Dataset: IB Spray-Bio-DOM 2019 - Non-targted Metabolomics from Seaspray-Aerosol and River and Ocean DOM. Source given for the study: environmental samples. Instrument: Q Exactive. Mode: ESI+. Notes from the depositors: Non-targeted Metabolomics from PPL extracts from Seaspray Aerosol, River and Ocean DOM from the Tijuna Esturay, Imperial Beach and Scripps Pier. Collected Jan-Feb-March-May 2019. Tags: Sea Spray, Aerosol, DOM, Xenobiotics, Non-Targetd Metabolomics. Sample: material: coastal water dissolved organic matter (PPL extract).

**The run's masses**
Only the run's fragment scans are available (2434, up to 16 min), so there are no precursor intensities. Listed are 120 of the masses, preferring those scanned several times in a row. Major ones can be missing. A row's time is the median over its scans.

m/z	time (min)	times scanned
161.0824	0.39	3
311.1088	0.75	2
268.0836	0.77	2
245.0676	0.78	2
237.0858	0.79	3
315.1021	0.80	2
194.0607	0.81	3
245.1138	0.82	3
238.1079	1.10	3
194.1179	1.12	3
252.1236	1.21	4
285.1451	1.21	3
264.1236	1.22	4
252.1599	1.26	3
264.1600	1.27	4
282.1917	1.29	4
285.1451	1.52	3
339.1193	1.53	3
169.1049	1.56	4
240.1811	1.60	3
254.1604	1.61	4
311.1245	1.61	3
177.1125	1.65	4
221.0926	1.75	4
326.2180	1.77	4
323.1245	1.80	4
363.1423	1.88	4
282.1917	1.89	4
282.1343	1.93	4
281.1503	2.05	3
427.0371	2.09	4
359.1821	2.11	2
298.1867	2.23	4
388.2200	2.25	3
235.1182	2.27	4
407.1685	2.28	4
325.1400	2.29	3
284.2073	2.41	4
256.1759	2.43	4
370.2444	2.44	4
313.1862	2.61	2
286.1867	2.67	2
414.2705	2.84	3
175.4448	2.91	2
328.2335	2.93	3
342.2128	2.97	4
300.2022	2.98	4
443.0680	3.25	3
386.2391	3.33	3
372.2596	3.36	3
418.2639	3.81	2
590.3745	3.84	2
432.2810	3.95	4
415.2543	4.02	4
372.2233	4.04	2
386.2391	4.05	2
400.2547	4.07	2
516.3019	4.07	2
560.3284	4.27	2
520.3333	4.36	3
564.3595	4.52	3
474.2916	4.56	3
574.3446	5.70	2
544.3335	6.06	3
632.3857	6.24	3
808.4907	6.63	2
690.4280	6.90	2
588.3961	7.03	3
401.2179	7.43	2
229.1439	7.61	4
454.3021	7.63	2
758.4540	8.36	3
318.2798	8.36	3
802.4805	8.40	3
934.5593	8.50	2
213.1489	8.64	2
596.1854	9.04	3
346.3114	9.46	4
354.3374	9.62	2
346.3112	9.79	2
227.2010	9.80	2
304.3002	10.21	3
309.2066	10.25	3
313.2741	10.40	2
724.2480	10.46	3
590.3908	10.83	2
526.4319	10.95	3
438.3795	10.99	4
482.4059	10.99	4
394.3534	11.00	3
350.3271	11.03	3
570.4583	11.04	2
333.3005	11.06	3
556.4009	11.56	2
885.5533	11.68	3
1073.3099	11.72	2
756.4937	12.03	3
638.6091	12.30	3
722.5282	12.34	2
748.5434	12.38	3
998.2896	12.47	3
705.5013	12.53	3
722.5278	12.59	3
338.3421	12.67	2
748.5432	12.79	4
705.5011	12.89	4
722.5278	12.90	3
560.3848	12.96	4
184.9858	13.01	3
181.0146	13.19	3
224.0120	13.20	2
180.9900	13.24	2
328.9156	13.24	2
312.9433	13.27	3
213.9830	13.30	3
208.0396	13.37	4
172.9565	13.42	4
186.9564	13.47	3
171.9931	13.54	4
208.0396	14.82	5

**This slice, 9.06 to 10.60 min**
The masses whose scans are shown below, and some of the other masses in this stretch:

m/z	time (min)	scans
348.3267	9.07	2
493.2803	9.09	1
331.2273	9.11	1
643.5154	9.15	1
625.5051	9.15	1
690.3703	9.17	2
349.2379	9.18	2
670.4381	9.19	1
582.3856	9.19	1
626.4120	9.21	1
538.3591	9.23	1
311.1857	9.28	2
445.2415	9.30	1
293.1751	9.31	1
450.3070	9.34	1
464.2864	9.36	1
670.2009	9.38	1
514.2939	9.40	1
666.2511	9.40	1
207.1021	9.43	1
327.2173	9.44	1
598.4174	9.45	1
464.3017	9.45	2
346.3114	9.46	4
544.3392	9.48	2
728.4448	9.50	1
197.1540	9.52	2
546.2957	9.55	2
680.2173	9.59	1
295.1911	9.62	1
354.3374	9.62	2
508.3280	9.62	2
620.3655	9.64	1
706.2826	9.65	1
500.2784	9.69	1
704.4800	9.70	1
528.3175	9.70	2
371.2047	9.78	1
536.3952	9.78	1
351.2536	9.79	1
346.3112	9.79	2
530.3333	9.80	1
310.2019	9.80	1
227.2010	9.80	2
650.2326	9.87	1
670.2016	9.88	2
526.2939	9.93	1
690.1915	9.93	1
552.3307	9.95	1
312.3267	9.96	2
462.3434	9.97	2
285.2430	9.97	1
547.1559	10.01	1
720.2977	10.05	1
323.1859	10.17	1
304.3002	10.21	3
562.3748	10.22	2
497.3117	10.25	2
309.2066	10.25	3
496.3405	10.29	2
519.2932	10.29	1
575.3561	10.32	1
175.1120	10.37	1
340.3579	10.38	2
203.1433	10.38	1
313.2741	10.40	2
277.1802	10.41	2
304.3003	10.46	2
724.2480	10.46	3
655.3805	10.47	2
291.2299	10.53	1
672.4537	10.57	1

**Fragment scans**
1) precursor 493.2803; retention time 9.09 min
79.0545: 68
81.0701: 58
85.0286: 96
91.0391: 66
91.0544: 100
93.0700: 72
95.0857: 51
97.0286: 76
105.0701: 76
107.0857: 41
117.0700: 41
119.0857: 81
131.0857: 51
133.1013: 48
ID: The ion is C27H41O8+.

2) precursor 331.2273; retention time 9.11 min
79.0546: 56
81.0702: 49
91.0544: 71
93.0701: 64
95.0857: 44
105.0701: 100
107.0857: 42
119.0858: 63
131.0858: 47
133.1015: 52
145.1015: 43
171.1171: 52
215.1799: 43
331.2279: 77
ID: Assigned product ions: 105.0701 C8H9+, 93.0701 C7H9+, 91.0544 C7H7+. The ion is C21H31O3+.

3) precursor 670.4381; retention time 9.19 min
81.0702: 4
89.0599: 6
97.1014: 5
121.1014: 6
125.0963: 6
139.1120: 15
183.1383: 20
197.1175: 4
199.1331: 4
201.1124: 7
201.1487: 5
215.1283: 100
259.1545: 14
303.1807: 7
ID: Likely formula C32H60O13 ([M+NH4]+, ion C32H64NO13+).

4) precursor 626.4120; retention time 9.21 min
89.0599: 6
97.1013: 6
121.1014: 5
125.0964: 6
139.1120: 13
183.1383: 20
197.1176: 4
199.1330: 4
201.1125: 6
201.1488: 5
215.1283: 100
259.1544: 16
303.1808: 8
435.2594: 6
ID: Likely formula C30H56O12 ([M+NH4]+, ion C30H60NO12+).

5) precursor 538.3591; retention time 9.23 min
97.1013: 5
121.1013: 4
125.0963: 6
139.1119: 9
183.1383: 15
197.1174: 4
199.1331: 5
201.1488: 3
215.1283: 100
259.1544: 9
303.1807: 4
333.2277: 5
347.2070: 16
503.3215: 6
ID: Likely formula C26H48O10 ([M+NH4]+, ion C26H52NO10+).

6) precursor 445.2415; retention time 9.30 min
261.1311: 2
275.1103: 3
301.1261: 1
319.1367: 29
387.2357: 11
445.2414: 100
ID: Likely formula C20H38O9 ([M+Na]+, ion C20H38NaO9+). Class: Carboxylic acids and derivatives.
Candidates for C20H38O9 [M+Na]+, with the chance of each: CCCCCCCC(=O)OCCOCCOCCOCCOCCOCC(=O)O, p=0.45 | CCCCC(CC)C(=O)OCCOCCOCCOCCOCCOCC(=O)O, p=0.26 | not listed, p=0.29

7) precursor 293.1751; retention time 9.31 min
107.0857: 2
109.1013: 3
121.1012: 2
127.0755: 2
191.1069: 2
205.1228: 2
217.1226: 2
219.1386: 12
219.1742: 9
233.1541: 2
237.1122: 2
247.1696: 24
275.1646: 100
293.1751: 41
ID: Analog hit: Terrecyclic Acid | C=C1C(=O)CC2C3CCC(C(=O)O)C12CC3(C)C | [M+H]+ | delta +44.0262 | +C2H4O. (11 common, 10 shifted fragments) That gives C17H24O4 ([M+H]+). Treat the relationship as a lead only.

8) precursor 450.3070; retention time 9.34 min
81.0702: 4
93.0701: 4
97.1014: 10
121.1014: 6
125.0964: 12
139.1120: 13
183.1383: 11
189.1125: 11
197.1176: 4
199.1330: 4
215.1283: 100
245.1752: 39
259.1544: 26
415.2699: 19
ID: Fragment formulas: 415.2699 C22H39O7+, 259.1544 C13H23O5+, 245.1752 C13H25O4+, 215.1283 C11H19O4+, 139.1120 C9H15O+, 125.0964 C8H13O+. Likely formula C22H40O8 ([M+NH4]+, ion C22H44NO8+).

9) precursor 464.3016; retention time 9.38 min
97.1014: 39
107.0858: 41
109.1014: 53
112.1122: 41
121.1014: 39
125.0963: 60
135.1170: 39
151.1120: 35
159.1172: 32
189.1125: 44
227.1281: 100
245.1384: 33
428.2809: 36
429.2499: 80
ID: The ion is C26H42NO6+.

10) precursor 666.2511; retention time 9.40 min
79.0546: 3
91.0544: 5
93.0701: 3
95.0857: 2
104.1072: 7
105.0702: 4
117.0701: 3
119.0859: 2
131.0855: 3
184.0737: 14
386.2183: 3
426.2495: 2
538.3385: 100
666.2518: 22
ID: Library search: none. No confident formula. Small ions: 104.1072 C5H14NO+, 91.0544 C7H7+.

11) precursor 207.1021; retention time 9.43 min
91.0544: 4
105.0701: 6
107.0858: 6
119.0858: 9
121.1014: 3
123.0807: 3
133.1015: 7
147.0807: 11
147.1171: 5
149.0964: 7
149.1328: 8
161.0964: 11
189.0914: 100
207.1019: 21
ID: Likely formula C12H14O3 ([M+H]+, ion C12H15O3+).

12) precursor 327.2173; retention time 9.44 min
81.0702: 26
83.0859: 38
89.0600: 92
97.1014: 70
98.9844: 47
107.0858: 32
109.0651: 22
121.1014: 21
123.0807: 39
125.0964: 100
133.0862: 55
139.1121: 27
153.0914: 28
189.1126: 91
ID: Fragments: 189.1126 C9H17O4+, 125.0964 C8H13O+, 123.0807 C8H11O+, 107.0858 C8H11+, 97.1014 C7H13+, 83.0859 C6H11+. Ion formula probably C18H31O5+.

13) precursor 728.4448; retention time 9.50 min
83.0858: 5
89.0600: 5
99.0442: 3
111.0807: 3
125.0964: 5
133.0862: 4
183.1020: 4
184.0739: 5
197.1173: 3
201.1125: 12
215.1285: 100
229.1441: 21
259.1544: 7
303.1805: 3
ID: Fragment formulas: 229.1441 C12H21O4+, 215.1285 C11H19O4+, 201.1125 C10H17O4+. Likely formula C34H62O15 ([M+NH4]+, ion C34H66NO15+).
Candidates for C34H62O15 [M+NH4]+, with the chance of each: O=C(O)CCCCCCCC(=O)OCCOCCOCCOCCOCCOCCOCCOCCOC(=O)CCCCCCCC(=O)O (in silico), p=0.15 | not listed, p=0.85

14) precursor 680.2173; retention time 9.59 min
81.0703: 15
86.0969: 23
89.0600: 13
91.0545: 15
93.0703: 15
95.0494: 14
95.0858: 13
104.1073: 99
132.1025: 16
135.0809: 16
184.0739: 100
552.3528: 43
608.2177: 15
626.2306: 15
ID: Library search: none. No confident formula. Small ions: 135.0809 C9H11O+, 132.1025 C6H14NO2+, 104.1073 C5H14NO+, 86.0969 C5H12N+, 81.0703 C6H9+. Possible markers: 104.1073 (choline).

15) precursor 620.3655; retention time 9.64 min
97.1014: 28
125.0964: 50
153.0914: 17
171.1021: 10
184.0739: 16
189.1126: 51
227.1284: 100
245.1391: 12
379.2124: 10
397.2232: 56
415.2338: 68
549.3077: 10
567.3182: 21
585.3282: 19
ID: Ion formula probably C30H54NO12+.

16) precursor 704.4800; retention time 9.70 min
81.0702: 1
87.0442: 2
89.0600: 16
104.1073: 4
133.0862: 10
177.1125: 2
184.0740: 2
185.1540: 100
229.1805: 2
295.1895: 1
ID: Tentatively CCCCCCCCC(=O)OCCOCCOCCOCCOCCOCCOCCOCCOCCOCCOCCOCCO (C33H66O14, [M+NH4]+).
Candidates for C33H66O14 [M+NH4]+, with the chance of each: CCCCCCCCC(=O)OCCOCCOCCOCCOCCOCCOCCOCCOCCOCCOCCOCCO, p=0.68 | not listed, p=0.32

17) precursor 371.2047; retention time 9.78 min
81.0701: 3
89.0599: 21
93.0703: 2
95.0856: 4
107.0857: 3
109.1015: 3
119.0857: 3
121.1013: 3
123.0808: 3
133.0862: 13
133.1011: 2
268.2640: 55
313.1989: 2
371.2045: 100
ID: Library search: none. No confident formula. Small ions: 121.1013 C9H13+, 109.1015 C8H13+, 95.0856 C7H11+, 89.0599 C4H9O2+, 81.0701 C6H9+. Possible markers: 89.0599 (polyethylene glycol unit).

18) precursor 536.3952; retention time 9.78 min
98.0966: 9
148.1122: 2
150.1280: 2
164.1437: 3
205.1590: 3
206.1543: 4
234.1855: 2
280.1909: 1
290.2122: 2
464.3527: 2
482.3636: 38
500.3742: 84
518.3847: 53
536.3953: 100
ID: Fragments: 518.3847 C31H52NO5+, 500.3742 C31H50NO4+, 482.3636 C31H48NO3+. The ion is C31H54NO6+.

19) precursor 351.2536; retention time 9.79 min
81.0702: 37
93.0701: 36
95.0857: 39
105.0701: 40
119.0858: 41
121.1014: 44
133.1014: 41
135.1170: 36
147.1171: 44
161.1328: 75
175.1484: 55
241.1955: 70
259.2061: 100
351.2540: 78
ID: The ion is C21H35O4+.

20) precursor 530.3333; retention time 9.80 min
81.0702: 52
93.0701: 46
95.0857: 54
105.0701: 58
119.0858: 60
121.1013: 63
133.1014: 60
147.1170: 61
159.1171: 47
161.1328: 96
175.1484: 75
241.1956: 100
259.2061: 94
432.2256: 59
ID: Likely formula C27H44O9 ([M+NH4]+, ion C27H48NO9+).

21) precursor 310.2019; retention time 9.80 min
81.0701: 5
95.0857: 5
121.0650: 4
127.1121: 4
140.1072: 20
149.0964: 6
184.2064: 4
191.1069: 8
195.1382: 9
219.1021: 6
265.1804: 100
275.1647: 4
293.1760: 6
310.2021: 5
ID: The ion is C17H28NO4+.

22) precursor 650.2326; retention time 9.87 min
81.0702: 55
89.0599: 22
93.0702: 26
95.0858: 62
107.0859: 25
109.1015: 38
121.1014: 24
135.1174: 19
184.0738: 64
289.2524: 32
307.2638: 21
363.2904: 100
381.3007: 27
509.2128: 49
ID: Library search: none. No confident formula. Losses from the precursor: C2H8NO4P to 509.2128. Small ions: 109.1015 C8H13+, 107.0859 C8H11+, 95.0858 C7H11+, 93.0702 C7H9+, 81.0702 C6H9+.

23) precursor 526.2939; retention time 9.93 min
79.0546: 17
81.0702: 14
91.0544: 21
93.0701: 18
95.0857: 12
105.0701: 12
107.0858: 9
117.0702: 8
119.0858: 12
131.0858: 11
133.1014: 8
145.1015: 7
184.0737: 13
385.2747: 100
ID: Assigned ions: 385.2747 C25H37O3+, 93.0701 C7H9+, 91.0544 C7H7+, 79.0546 C6H7+. The ion is C27H45NO7P+. Class: Glycerophospholipids.

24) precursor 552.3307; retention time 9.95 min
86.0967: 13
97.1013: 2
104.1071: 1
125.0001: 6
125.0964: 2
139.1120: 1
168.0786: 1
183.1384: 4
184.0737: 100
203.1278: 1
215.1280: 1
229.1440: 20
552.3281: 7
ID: Peaks explained: 229.1440 C12H21O4+, 184.0737 C5H15NO4P+, 86.0967 C5H12N+. Tentatively the lipid PC 18:1;O (C26H50NO9P, [M+H]+).

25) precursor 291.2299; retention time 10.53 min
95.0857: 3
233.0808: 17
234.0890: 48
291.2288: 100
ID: Ion formula probably C17H32NaO2+. This scan alone may not settle the call.

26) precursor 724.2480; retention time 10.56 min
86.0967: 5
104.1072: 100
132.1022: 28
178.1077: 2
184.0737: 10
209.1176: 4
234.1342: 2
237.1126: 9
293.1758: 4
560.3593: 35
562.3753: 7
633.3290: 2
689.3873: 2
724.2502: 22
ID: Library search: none. No confident formula. Small ions: 132.1022 C6H14NO2+, 104.1072 C5H14NO+, 86.0967 C5H12N+. Possible markers: 104.1072 (choline).

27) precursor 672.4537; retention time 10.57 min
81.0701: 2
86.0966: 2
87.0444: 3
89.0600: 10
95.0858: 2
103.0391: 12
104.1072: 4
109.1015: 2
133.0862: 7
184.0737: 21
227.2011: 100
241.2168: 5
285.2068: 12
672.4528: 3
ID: Fragment formulas: 285.2068 C16H29O4+, 227.2011 C14H27O2+, 103.0391 C4H7O3+. [M+NH4]+ of C32H62O13; probably CCCCCCCCCCCC(=O)OCCOCCOCCOCCOCCOCCOCCOCCOCCOCC(=O)O or a near isomer. Class: Carboxylic acids and derivatives.

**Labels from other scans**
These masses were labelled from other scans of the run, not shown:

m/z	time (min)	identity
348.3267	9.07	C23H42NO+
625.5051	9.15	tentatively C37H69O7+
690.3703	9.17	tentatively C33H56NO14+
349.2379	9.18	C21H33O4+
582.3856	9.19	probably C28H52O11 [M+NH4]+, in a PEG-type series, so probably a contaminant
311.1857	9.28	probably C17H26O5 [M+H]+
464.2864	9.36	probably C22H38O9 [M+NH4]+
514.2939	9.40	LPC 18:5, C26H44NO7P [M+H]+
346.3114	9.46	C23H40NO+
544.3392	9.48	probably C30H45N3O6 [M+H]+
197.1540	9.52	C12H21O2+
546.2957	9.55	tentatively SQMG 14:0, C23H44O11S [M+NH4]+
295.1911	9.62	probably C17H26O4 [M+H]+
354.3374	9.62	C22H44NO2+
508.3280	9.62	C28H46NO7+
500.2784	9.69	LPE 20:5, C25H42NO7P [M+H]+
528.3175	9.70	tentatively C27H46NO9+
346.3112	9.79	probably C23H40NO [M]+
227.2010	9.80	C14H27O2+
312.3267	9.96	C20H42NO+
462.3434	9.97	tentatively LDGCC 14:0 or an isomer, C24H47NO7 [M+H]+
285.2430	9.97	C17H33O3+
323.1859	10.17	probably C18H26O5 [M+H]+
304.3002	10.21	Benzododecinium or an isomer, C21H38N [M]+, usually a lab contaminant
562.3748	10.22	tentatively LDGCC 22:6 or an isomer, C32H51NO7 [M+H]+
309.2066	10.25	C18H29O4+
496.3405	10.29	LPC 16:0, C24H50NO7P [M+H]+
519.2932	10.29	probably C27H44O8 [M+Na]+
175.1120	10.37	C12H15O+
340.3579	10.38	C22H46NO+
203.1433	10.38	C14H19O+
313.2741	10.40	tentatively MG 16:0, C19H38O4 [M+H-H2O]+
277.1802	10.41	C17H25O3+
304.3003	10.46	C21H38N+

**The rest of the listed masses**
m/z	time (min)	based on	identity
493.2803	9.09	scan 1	C27H41O8+
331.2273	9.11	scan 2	C21H31O3+
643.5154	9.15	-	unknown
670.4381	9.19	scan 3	probably C32H60O13 [M+NH4]+, in a PEG-type series, so probably a contaminant
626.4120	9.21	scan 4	probably C30H56O12 [M+NH4]+, in a PEG-type series, so probably a contaminant
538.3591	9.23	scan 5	probably C26H48O10 [M+NH4]+, in a PEG-type series, so probably a contaminant
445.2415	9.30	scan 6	probably C20H38O9 [M+Na]+
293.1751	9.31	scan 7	probably C17H24O4 [M+H]+
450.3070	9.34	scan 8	probably C22H40O8 [M+NH4]+, in a PEG-type series, so probably a contaminant
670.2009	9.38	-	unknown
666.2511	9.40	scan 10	unknown
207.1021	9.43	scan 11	probably C12H14O3 [M+H]+
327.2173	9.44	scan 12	tentatively C18H31O5+
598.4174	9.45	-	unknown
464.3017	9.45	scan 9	C26H42NO6+
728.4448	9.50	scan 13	probably C34H62O15 [M+NH4]+
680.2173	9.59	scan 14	unknown
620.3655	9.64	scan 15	tentatively C30H54NO12+
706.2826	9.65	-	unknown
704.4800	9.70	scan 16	tentatively CCCCCCCCC(=O)OCCOCCOCCOCCOCCOCCOCCOCCOCCOCCOCCOCCO, C33H66O14 [M+NH4]+, usually a lab contaminant
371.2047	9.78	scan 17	unknown
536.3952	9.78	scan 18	C31H54NO6+
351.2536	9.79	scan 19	C21H35O4+
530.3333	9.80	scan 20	probably C27H44O9 [M+NH4]+
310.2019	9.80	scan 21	C17H28NO4+
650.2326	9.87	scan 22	unknown
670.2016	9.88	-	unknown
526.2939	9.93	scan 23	C27H45NO7P+
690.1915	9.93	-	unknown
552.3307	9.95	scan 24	tentatively PC 18:1;O, C26H50NO9P [M+H]+
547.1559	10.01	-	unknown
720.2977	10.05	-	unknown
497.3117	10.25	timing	probably [M+H]+ of the molecule that gives 519.2932 (C27H44O8)
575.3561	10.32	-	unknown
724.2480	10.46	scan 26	unknown
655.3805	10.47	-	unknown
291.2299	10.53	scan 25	tentatively C17H32NaO2+
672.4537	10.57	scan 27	likely CCCCCCCCCCCC(=O)OCCOCCOCCOCCOCCOCCOCCOCCOCCOCC(=O)O or an isomer, C32H62O13 [M+NH4]+, usually a lab contaminant

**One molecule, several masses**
- At 10.29 min, 2 masses probably come from one molecule, C27H44O8: 519.2932 [M+Na]+ and 497.3117 [M+H]+.